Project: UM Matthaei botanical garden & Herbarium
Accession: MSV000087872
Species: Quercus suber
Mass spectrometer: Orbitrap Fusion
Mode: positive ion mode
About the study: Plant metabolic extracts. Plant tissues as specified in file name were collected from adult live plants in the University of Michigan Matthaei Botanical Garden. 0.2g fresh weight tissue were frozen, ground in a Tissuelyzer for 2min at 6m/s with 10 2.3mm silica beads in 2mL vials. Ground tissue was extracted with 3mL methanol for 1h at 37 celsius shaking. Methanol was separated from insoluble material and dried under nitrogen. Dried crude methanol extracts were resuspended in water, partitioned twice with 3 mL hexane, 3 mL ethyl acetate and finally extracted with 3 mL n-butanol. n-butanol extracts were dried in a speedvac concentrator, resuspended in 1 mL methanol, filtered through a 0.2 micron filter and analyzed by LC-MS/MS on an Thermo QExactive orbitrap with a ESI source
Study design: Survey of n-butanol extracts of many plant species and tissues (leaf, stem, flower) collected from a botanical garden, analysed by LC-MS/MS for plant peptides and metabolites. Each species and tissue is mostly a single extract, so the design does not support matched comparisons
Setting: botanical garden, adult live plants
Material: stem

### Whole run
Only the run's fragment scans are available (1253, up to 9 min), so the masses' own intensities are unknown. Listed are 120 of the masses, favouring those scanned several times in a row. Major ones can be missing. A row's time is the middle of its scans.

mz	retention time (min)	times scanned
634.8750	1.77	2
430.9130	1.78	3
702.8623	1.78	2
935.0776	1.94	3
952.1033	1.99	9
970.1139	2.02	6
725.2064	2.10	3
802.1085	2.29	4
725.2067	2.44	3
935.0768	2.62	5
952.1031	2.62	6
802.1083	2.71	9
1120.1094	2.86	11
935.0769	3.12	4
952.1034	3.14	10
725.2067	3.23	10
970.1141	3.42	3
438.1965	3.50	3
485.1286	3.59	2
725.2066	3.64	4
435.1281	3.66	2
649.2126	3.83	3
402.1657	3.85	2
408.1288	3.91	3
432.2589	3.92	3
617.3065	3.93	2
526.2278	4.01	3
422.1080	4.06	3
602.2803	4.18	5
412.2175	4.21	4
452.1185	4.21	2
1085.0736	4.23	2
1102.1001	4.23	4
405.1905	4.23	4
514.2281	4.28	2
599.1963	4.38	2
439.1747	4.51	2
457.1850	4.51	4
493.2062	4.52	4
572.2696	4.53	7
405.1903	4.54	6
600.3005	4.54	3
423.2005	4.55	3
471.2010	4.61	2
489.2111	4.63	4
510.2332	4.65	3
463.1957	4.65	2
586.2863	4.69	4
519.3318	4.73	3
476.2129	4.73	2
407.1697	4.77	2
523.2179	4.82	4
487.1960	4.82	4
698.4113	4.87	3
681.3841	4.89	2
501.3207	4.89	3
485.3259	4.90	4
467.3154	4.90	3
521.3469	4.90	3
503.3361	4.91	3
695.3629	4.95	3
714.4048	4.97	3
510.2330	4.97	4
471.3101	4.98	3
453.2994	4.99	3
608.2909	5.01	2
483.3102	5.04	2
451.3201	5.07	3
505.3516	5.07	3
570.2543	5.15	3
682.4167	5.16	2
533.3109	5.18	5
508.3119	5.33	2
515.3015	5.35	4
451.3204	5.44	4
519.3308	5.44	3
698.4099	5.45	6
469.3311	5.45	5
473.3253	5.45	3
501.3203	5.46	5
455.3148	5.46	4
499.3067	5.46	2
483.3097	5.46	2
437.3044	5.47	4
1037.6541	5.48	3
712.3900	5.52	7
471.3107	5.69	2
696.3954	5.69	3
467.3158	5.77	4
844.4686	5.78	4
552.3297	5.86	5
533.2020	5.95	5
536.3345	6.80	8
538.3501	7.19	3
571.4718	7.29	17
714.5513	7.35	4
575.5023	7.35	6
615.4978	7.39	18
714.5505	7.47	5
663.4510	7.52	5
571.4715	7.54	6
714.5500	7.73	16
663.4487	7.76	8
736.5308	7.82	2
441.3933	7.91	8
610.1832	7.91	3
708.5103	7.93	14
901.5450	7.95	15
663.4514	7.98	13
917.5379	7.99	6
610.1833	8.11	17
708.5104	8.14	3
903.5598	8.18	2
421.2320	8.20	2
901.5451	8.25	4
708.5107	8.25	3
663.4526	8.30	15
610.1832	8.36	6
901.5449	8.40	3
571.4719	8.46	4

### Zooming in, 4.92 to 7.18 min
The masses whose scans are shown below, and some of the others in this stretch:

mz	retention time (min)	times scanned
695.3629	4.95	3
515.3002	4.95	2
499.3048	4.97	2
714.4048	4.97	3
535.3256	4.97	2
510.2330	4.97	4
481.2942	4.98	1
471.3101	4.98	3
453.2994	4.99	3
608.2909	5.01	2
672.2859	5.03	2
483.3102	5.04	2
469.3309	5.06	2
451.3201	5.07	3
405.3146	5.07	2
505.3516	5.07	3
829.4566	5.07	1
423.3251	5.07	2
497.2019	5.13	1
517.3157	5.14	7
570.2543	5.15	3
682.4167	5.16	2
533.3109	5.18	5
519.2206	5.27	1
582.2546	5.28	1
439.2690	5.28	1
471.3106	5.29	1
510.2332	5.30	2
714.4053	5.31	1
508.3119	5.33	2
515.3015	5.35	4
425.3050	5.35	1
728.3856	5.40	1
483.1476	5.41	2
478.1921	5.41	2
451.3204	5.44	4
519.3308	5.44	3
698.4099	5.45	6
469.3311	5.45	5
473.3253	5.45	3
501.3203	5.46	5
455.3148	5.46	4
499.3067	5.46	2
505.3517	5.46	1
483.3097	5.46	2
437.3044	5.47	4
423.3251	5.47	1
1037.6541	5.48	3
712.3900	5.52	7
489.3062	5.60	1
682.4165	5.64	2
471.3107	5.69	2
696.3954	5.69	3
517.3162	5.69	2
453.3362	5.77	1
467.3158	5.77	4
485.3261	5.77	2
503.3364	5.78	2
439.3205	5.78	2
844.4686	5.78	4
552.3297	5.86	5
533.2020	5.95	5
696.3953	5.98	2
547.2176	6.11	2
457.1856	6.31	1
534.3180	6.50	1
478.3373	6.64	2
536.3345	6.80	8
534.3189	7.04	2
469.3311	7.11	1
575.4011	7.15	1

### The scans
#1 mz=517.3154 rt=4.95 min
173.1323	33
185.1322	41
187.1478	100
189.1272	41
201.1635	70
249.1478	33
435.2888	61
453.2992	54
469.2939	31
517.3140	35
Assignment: Ion formula C30H45O7+; adduct and structure open.
Fragment ions: 517.3140 = C30H45O7+ (precursor); 469.2939 = C29H41O5+; 453.2992 = C29H41O4+; 435.2888 = C29H39O3+; 249.1478 = C15H21O3+; 201.1635 = C15H21+; 189.1272 = C13H17O+; 187.1478 = C14H19+; 185.1322 = C14H17+; 173.1323 = C13H17+

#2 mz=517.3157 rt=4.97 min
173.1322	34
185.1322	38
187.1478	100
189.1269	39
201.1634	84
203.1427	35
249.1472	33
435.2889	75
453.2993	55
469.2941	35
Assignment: Ion formula C30H45O7+; adduct and structure open.
Fragment ions: 469.2941 = C29H41O5+; 453.2993 = C29H41O4+; 435.2889 = C29H39O3+; 203.1427 = C14H19O+; 201.1634 = C15H21+; 189.1269 = C13H17O+; 187.1478 = C14H19+; 185.1322 = C14H17+; 173.1322 = C13H17+

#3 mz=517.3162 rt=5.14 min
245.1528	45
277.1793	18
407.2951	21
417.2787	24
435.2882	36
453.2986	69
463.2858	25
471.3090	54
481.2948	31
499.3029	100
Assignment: Ion formula C30H45O7+; adduct and structure open.
Fragment ions: 499.3029 = C30H43O6+; 481.2948 = C30H41O5+; 471.3090 = C29H43O5+; 453.2986 = C29H41O4+; 435.2882 = C29H39O3+; 417.2787 = C29H37O2+; 407.2951 = C28H39O2+; 277.1793 = C17H25O3+; 245.1528 = C16H21O2+

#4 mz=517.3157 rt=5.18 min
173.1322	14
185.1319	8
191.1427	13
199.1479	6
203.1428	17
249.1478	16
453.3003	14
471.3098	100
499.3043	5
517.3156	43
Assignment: Likely formula C30H44O7 ([M+H]+, ion C30H45O7+).
Fragment ions: 517.3156 = C30H45O7+ (precursor); 499.3043 = C30H43O6+; 471.3098 = C29H43O5+; 453.3003 = C29H41O4+; 249.1478 = C15H21O3+; 203.1428 = C14H19O+; 199.1479 = C15H19+; 191.1427 = C13H19O+; 185.1319 = C14H17+; 173.1322 = C13H17+

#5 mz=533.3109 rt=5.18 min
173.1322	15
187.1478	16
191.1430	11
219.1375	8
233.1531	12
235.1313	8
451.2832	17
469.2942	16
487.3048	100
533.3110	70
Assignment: Ion formula C30H45O8+; adduct and structure open.
Fragment ions: 533.3110 = C30H45O8+ (precursor); 487.3048 = C29H43O6+; 469.2942 = C29H41O5+; 451.2832 = C29H39O4+; 233.1531 = C15H21O2+; 219.1375 = C14H19O2+; 191.1430 = C13H19O+; 187.1478 = C14H19+; 173.1322 = C13H17+

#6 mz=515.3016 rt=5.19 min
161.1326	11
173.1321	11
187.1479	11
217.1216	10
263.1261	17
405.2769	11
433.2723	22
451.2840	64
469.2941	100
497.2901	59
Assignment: Ion formula C30H43O7+; adduct and structure open.
Fragment ions: 497.2901 = C30H41O6+; 469.2941 = C29H41O5+; 451.2840 = C29H39O4+; 433.2723 = C29H37O3+; 405.2769 = C28H37O2+; 217.1216 = C14H17O2+; 187.1479 = C14H19+; 173.1321 = C13H17+; 161.1326 = C12H17+

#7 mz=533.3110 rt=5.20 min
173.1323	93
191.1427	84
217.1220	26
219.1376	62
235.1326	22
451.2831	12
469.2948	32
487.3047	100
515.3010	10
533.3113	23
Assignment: Ion formula C30H45O8+; adduct and structure open.
Fragment ions: 533.3113 = C30H45O8+ (precursor); 515.3010 = C30H43O7+; 487.3047 = C29H43O6+; 469.2948 = C29H41O5+; 451.2831 = C29H39O4+; 235.1326 = C14H19O3+; 219.1376 = C14H19O2+; 217.1220 = C14H17O2+; 191.1427 = C13H19O+; 173.1323 = C13H17+

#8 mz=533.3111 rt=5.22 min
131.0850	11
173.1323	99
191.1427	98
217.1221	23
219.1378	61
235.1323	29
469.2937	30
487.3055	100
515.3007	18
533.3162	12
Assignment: Ion formula C30H45O8+; adduct and structure open.
Fragment ions: 533.3162 = C30H45O8+ (precursor); 515.3007 = C30H43O7+; 487.3055 = C29H43O6+; 469.2937 = C29H41O5+; 235.1323 = C14H19O3+; 219.1378 = C14H19O2+; 217.1221 = C14H17O2+; 191.1427 = C13H19O+; 173.1323 = C13H17+; 131.0850 = C10H11+

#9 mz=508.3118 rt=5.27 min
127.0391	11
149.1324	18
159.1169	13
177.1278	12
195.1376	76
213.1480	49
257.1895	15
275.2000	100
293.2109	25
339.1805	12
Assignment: Likely formula C24H42O10 ([M+NH4]+, ion C24H46NO10+).
Fragment ions: 275.2000 = C18H27O2+; 257.1895 = C18H25O+; 213.1480 = C12H21O3+; 195.1376 = C12H19O2+; 177.1278 = C12H17O+; 159.1169 = C12H15+; 149.1324 = C11H17+; 127.0391 = C6H7O3+

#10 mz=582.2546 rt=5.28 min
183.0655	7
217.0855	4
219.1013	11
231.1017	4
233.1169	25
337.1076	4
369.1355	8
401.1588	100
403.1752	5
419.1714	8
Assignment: Likely formula C28H36O12 ([M+NH4]+, ion C28H40NO12+). Likely class: Lignan glycosides.
Fragment ions: 403.1752 = C22H27O7+; 401.1588 = C22H25O7+; 233.1169 = C14H17O3+; 231.1017 = C14H15O3+; 219.1013 = C13H15O3+; 217.0855 = C13H13O3+; 183.0655 = C9H11O4+

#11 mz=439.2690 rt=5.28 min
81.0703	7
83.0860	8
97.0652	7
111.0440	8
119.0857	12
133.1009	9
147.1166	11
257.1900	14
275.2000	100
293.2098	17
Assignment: Tentative composition C24H39O7+.
Fragment ions: 293.2098 = C18H29O3+; 275.2000 = C18H27O2+; 257.1900 = C18H25O+; 147.1166 = C11H15+; 133.1009 = C10H13+; 119.0857 = C9H11+; 111.0440 = C6H7O2+; 97.0652 = C6H9O+; 83.0860 = C6H11+; 81.0703 = C6H9+

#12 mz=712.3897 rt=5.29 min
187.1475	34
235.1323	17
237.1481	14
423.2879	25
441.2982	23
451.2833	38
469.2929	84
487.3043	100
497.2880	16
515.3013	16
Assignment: Likely formula C36H54O13 ([M+NH4]+, ion C36H58NO13+).
Fragment ions: 515.3013 = C30H43O7+; 487.3043 = C29H43O6+; 469.2929 = C29H41O5+; 441.2982 = C28H41O4+; 423.2879 = C28H39O3+; 237.1481 = C14H21O3+; 235.1323 = C14H19O3+; 187.1475 = C14H19+

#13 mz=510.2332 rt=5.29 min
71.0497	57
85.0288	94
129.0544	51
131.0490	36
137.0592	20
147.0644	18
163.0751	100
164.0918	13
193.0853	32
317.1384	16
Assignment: Likely formula C25H32O10 ([M+NH4]+, ion C25H36NO10+).
Ranked candidates for C25H32O10 [M+NH4]+: Massonianoside B, COc1cc(C2Oc3c(O)cc(CCCO)cc3C2CO)ccc1OC1OC(C)C(O)C(O)C1O 0.16; COc1cc(C2Oc3cc(CCCO)ccc3OC2COC2OC(C)C(O)C(O)C2O)ccc1O 0.05; not listed 0.79
Fragment ions: 317.1384 = C18H21O5+; 193.0853 = C11H13O3+; 164.0918 = C6H14NO4+; 163.0751 = C10H11O2+; 147.0644 = C6H11O4+; 137.0592 = C8H9O2+; 131.0490 = C9H7O+; 129.0544 = C6H9O3+; 85.0288 = C4H5O2+; 71.0497 = C4H7O+

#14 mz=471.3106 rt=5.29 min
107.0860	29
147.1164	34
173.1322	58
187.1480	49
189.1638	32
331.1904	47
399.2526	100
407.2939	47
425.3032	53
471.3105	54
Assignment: Ion formula C29H43O5+; adduct and structure open. May be an in-source fragment.
Fragment ions: 471.3105 = C29H43O5+ (precursor); 425.3032 = C28H41O3+; 407.2939 = C28H39O2+; 399.2526 = C25H35O4+; 331.1904 = C20H27O4+; 189.1638 = C14H21+; 187.1480 = C14H19+; 173.1322 = C13H17+; 147.1164 = C11H15+; 107.0860 = C8H11+

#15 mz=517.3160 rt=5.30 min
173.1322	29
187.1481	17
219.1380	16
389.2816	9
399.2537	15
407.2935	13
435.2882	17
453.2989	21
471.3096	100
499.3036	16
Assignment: Ion formula C30H45O7+; adduct and structure open. May be an in-source fragment.
Fragment ions: 499.3036 = C30H43O6+; 471.3096 = C29H43O5+; 453.2989 = C29H41O4+; 435.2882 = C29H39O3+; 407.2935 = C28H39O2+; 399.2537 = C25H35O4+; 219.1380 = C14H19O2+; 187.1481 = C14H19+; 173.1322 = C13H17+

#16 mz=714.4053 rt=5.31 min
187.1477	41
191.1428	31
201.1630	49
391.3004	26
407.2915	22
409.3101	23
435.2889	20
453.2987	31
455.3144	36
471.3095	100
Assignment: Likely formula C36H56O13 ([M+NH4]+, ion C36H60NO13+).
Fragment ions: 471.3095 = C29H43O5+; 455.3144 = C29H43O4+; 409.3101 = C28H41O2+; 391.3004 = C28H39O+; 201.1630 = C15H21+; 191.1428 = C13H19O+; 187.1477 = C14H19+

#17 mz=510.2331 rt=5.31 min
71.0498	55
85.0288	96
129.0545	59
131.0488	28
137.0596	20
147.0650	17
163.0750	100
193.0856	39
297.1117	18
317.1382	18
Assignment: Likely formula C25H32O10 ([M+NH4]+, ion C25H36NO10+).
Ranked candidates for C25H32O10 [M+NH4]+: Massonianoside B, COc1cc(C2Oc3c(O)cc(CCCO)cc3C2CO)ccc1OC1OC(C)C(O)C(O)C1O 0.16; COc1cc(C2Oc3cc(CCCO)ccc3OC2COC2OC(C)C(O)C(O)C2O)ccc1O 0.05; not listed 0.79
Fragment ions: 317.1382 = C18H21O5+; 193.0856 = C11H13O3+; 163.0750 = C10H11O2+; 147.0650 = C6H11O4+; 137.0596 = C8H9O2+; 131.0488 = C9H7O+; 129.0545 = C6H9O3+; 85.0288 = C4H5O2+; 71.0498 = C4H7O+

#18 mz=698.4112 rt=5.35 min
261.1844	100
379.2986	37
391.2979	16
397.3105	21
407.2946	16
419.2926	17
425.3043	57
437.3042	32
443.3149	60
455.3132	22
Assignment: Likely formula C36H56O12 ([M+NH4]+, ion C36H60NO12+).
Fragment ions: 443.3149 = C28H43O4+; 425.3043 = C28H41O3+; 397.3105 = C27H41O2+; 379.2986 = C27H39O+; 261.1844 = C17H25O2+

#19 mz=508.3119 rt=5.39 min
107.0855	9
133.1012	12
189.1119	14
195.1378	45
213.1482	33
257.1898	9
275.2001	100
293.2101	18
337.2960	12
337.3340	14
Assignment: Likely formula C24H42O10 ([M+NH4]+, ion C24H46NO10+).
Fragment ions: 275.2001 = C18H27O2+; 257.1898 = C18H25O+; 213.1482 = C12H21O3+; 195.1378 = C12H19O2+; 189.1119 = C9H17O4+; 133.1012 = C10H13+; 107.0855 = C8H11+

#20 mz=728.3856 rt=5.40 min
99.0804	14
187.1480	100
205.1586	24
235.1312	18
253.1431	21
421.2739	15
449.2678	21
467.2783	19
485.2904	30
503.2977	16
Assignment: Tentative composition C36H58NO14+.
Fragment ions: 485.2904 = C29H41O6+; 253.1431 = C14H21O4+; 205.1586 = C14H21O+; 187.1480 = C14H19+; 99.0804 = C6H11O+

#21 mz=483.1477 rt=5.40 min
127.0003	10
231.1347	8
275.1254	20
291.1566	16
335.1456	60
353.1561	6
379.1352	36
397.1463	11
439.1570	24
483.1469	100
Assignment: Likely formula C20H28O12 ([M+Na]+, ion C20H28NaO12+).
Fragment ions: 483.1469 = C20H28NaO12+ (precursor); 439.1570 = C19H28NaO10+; 397.1463 = C17H26NaO9+; 379.1352 = C17H24NaO8+; 353.1561 = C16H26NaO7+; 335.1456 = C16H24NaO6+; 291.1566 = C15H24NaO4+; 275.1254 = C14H20NaO4+; 231.1347 = C13H20NaO2+; 127.0003 = C3H4NaO4+

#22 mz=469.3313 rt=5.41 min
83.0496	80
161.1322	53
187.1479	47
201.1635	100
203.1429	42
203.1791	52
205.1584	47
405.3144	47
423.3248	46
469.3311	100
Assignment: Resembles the [M+H]+ spectrum of a known compound (C=C(C)C1CCC2(C(=O)O)CCC3(C)C(CCC4C5(C)CCC(=O)C(C)(C)C5C(O)CC43C)C12, m/z 471.3469); the precursor differs by -H2. So [M+H]+ of C30H44O4. The scaffold is a hypothesis.
Fragment ions: 469.3311 = C30H45O4+ (precursor); 405.3144 = C29H41O+; 205.1584 = C14H21O+; 203.1791 = C15H23+; 203.1429 = C14H19O+; 201.1635 = C15H21+; 187.1479 = C14H19+; 161.1322 = C12H17+

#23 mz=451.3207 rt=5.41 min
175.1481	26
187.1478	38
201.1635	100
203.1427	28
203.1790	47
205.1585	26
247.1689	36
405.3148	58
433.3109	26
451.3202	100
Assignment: Comes out with scan 22, and together they fit one molecule, C30H44O4, as [M+H]+ there and [M+H-H2O]+ here. From this scan alone: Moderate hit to Dysolenticin B, CC(C)=CC1C=C(C2CCC3(C)C4=CCC5C(C)(C)C(=O)CCC5(C)C4CCC23C)C(=O)O1; C30H42O3 as [M+H]+. The formula is firmer than the structure. (Lipids and lipid-like molecules / Prenol lipids).
Fragment ions: 451.3202 = C30H43O3+ (precursor); 433.3109 = C30H41O2+; 405.3148 = C29H41O+; 203.1790 = C15H23+; 201.1635 = C15H21+; 187.1478 = C14H19+; 175.1481 = C13H19+

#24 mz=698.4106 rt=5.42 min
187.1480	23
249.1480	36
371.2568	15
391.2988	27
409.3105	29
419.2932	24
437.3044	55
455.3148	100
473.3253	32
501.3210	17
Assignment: Likely formula C36H56O12 ([M+NH4]+, ion C36H60NO12+). Likely class: Prenol lipids.
Ranked candidates for C36H56O12 [M+NH4]+: Suavissimoside R1, CC1CCC2(C(=O)OC3OC(CO)C(O)C(O)C3O)CCC3(C)C(=CCC4C5(C)CC(O)C(O)C(C)(C(=O)O)C5CCC43C)C2C1(C)O 0.09; CC1(C)CCC2(C(=O)OC3OC(CO)C(O)C(O)C3O)CCC3(C)C(=CCC4C5(C)CC(O)C(O)C(C)(OC=O)C5CCC43C)C2C1O 0.04; not listed 0.87
Fragment ions: 501.3210 = C30H45O6+; 473.3253 = C29H45O5+; 455.3148 = C29H43O4+; 409.3105 = C28H41O2+; 371.2568 = C24H35O3+; 249.1480 = C15H21O3+; 187.1480 = C14H19+

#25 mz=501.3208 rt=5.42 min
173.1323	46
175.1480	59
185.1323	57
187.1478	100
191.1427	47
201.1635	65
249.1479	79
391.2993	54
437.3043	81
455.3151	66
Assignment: Ion formula C30H45O6+; adduct and structure open. Likely class: Prenol lipids.
Fragment ions: 455.3151 = C29H43O4+; 437.3043 = C29H41O3+; 391.2993 = C28H39O+; 249.1479 = C15H21O3+; 201.1635 = C15H21+; 191.1427 = C13H19O+; 187.1478 = C14H19+; 185.1323 = C14H17+; 175.1480 = C13H19+; 173.1323 = C13H17+

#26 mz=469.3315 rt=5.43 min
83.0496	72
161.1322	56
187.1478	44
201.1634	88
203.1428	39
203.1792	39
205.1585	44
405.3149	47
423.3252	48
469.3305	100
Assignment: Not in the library, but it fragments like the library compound (C=C(C)C1CCC2(C(=O)O)CCC3(C)C(CCC4C5(C)CCC(=O)C(C)(C)C5C(O)CC43C)C12) offset by -2.0157 = -H2. Likely C30H44O4, observed as [M+H]+. The scaffold is a hypothesis.
Fragment ions: 469.3305 = C30H45O4+ (precursor); 405.3149 = C29H41O+; 205.1585 = C14H21O+; 203.1792 = C15H23+; 203.1428 = C14H19O+; 201.1634 = C15H21+; 187.1478 = C14H19+; 161.1322 = C12H17+

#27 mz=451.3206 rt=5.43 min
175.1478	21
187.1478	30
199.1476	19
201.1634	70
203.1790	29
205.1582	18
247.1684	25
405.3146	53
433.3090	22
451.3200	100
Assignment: Appears at about the same time as scan 22, and the two masses fit one molecule, C30H44O4, as [M+H]+ there and [M+H-H2O]+ here. That would make the ion C30H43O3+.
Fragment ions: 451.3200 = C30H43O3+ (precursor); 433.3090 = C30H41O2+; 405.3146 = C29H41O+; 247.1684 = C16H23O2+; 205.1582 = C14H21O+; 203.1790 = C15H23+; 201.1634 = C15H21+; 199.1476 = C15H19+; 187.1478 = C14H19+; 175.1478 = C13H19+

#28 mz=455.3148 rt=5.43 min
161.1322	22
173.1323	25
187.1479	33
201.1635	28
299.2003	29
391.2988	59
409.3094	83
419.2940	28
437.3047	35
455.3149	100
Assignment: Ion formula C29H43O4+; adduct and structure open. May be an in-source fragment.
Fragment ions: 455.3149 = C29H43O4+ (precursor); 437.3047 = C29H41O3+; 419.2940 = C29H39O2+; 409.3094 = C28H41O2+; 391.2988 = C28H39O+; 299.2003 = C20H27O2+; 201.1635 = C15H21+; 187.1479 = C14H19+; 173.1323 = C13H17+; 161.1322 = C12H17+

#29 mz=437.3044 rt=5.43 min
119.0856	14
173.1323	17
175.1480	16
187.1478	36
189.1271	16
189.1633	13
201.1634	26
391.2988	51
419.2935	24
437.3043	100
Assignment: Level 3: related to the [M+H-H2O]+ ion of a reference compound, C=C(C)C1CCC2(C(=O)O)CCC3(C)C(CCC4C5(C)CCC(=O)C(C)(C)C5C(O)CC43C)C12, with -CH4 (-16.0313 Da). Ion formula C29H41O3+. The link is tentative.
Fragment ions: 437.3043 = C29H41O3+ (precursor); 391.2988 = C28H39O+; 201.1634 = C15H21+; 189.1633 = C14H21+; 189.1271 = C13H17O+; 187.1478 = C14H19+; 175.1480 = C13H19+; 173.1323 = C13H17+; 119.0856 = C9H11+

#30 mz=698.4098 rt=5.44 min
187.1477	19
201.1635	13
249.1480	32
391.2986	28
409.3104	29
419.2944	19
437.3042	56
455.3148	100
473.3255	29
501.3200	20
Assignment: Likely formula C36H56O12 ([M+NH4]+, ion C36H60NO12+). Likely class: Prenol lipids.
Ranked candidates for C36H56O12 [M+NH4]+: Suavissimoside R1, CC1CCC2(C(=O)OC3OC(CO)C(O)C(O)C3O)CCC3(C)C(=CCC4C5(C)CC(O)C(O)C(C)(C(=O)O)C5CCC43C)C2C1(C)O 0.09; CC1(C)CCC2(C(=O)OC3OC(CO)C(O)C(O)C3O)CCC3(C)C(=CCC4C5(C)CC(O)C(O)C(C)(OC=O)C5CCC43C)C2C1O 0.04; not listed 0.87
Fragment ions: 501.3200 = C30H45O6+; 473.3255 = C29H45O5+; 455.3148 = C29H43O4+; 409.3104 = C28H41O2+; 249.1480 = C15H21O3+; 201.1635 = C15H21+; 187.1477 = C14H19+

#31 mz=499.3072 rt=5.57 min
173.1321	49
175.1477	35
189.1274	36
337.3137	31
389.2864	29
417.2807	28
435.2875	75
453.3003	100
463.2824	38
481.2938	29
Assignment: Tentative composition C30H43O6+. This scan alone may not settle the call.
Fragment ions: 481.2938 = C30H41O5+; 463.2824 = C30H39O4+; 453.3003 = C29H41O4+; 435.2875 = C29H39O3+; 189.1274 = C13H17O+; 175.1477 = C13H19+; 173.1321 = C13H17+

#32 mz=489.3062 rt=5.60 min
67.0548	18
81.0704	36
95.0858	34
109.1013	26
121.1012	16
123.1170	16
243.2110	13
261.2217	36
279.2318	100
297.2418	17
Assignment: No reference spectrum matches. Ranked ion formulas (unconfirmed): C25H45O9+ 0.45. Small ions: 123.1170 C9H15+, 121.1012 C9H13+, 109.1013 C8H13+, 95.0858 C7H11+, 81.0704 C6H9+.

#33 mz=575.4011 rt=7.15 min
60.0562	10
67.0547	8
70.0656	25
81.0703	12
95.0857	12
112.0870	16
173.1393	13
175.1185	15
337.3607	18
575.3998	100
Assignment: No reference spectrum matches. No confident formula. Small ions: 173.1393 C7H17N4O+, 112.0870 C5H10N3+, 95.0857 C7H11+, 81.0703 C6H9+, 70.0656 C4H8N+, 67.0547 C5H7+.

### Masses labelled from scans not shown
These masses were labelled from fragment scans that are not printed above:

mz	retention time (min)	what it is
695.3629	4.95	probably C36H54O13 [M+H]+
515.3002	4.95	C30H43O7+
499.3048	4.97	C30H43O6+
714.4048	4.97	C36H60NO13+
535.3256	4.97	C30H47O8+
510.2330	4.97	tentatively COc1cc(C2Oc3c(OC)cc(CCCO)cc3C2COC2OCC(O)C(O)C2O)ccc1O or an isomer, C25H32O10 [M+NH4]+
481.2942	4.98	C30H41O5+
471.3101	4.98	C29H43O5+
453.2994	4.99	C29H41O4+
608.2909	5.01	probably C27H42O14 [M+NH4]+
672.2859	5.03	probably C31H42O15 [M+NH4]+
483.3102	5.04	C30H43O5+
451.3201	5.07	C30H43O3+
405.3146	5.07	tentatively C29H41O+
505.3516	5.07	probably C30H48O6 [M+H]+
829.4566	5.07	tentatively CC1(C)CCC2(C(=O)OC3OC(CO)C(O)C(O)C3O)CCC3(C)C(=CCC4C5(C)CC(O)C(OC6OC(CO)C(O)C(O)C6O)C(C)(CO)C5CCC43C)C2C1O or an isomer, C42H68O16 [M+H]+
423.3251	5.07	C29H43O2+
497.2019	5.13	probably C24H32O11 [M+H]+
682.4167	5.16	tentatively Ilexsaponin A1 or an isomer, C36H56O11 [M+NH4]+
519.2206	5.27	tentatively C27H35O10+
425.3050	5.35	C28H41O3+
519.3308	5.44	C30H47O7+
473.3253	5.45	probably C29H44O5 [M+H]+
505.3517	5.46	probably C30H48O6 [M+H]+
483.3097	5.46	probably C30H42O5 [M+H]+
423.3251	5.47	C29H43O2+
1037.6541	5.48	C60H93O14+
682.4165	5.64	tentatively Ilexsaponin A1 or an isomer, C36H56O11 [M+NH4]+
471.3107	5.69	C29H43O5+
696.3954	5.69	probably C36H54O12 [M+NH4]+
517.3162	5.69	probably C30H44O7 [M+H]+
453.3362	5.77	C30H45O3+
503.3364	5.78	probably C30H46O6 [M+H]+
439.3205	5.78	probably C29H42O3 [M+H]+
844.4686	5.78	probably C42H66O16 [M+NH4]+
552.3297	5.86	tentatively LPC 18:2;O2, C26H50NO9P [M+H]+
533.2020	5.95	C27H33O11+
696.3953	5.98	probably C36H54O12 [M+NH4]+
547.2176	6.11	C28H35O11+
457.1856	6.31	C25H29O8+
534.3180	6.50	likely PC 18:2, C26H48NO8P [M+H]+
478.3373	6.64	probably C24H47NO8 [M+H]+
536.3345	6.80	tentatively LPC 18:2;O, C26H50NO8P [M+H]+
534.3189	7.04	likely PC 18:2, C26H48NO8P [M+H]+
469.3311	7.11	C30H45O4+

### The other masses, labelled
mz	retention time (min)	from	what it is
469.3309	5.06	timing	probably [M+H-2H2O]+ of the molecule that gives 505.3516 (C30H48O6)
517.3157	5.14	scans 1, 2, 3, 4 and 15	probably C30H44O7 [M+H]+
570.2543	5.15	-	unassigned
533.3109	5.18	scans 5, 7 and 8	C30H45O8+
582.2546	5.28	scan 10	probably C28H36O12 [M+NH4]+
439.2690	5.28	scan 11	tentatively C24H39O7+
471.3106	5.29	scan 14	C29H43O5+
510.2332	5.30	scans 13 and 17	probably C25H32O10 [M+NH4]+
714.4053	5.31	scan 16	probably C36H56O13 [M+NH4]+
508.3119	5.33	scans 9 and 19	probably C24H42O10 [M+NH4]+
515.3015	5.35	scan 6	C30H43O7+
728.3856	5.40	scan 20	tentatively C36H58NO14+
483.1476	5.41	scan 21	probably C20H28O12 [M+Na]+
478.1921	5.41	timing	probably [M+NH4]+ of the molecule that gives 483.1476 (C20H28O12)
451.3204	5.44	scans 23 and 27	tentatively Dysolenticin B or an isomer, C30H42O3 [M+H]+
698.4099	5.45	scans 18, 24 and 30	probably C36H56O12 [M+NH4]+
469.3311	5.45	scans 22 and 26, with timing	probably [M+H-2H2O]+ of the molecule that gives 505.3517 (C30H48O6)
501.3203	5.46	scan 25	C30H45O6+
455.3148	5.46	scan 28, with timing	probably [M+H-H2O]+ of the molecule that gives 473.3253 (C29H44O5)
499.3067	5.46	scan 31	tentatively C30H43O6+
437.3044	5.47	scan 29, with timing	probably [M+H-2H2O]+ of the molecule that gives 473.3253 (C29H44O5)
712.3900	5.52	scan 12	probably C36H54O13 [M+NH4]+
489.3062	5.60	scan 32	unassigned
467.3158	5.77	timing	probably [M+H-2H2O]+ of the molecule that gives 503.3364 (C30H46O6)
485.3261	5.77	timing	probably [M+H-H2O]+ of the molecule that gives 503.3364 (C30H46O6)
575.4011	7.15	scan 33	unassigned

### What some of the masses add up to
- At 5.07 min, 2 masses probably come from one molecule, C30H48O6: 505.3516 [M+H]+ and 469.3309 [M+H-2H2O]+.
- At 5.41 min, 2 masses probably come from one molecule, C20H28O12: 483.1476 [M+Na]+ and 478.1921 [M+NH4]+.
- At 5.45 min, 3 masses probably come from one molecule, C29H44O5: 473.3253 [M+H]+, 455.3148 [M+H-H2O]+ and 437.3044 [M+H-2H2O]+.
- At 5.46 min, 2 masses probably come from one molecule, C30H48O6: 505.3517 [M+H]+ and 469.3311 [M+H-2H2O]+.
- At 5.78 min, 3 masses probably come from one molecule, C30H46O6: 503.3364 [M+H]+, 485.3261 [M+H-H2O]+ and 467.3158 [M+H-2H2O]+.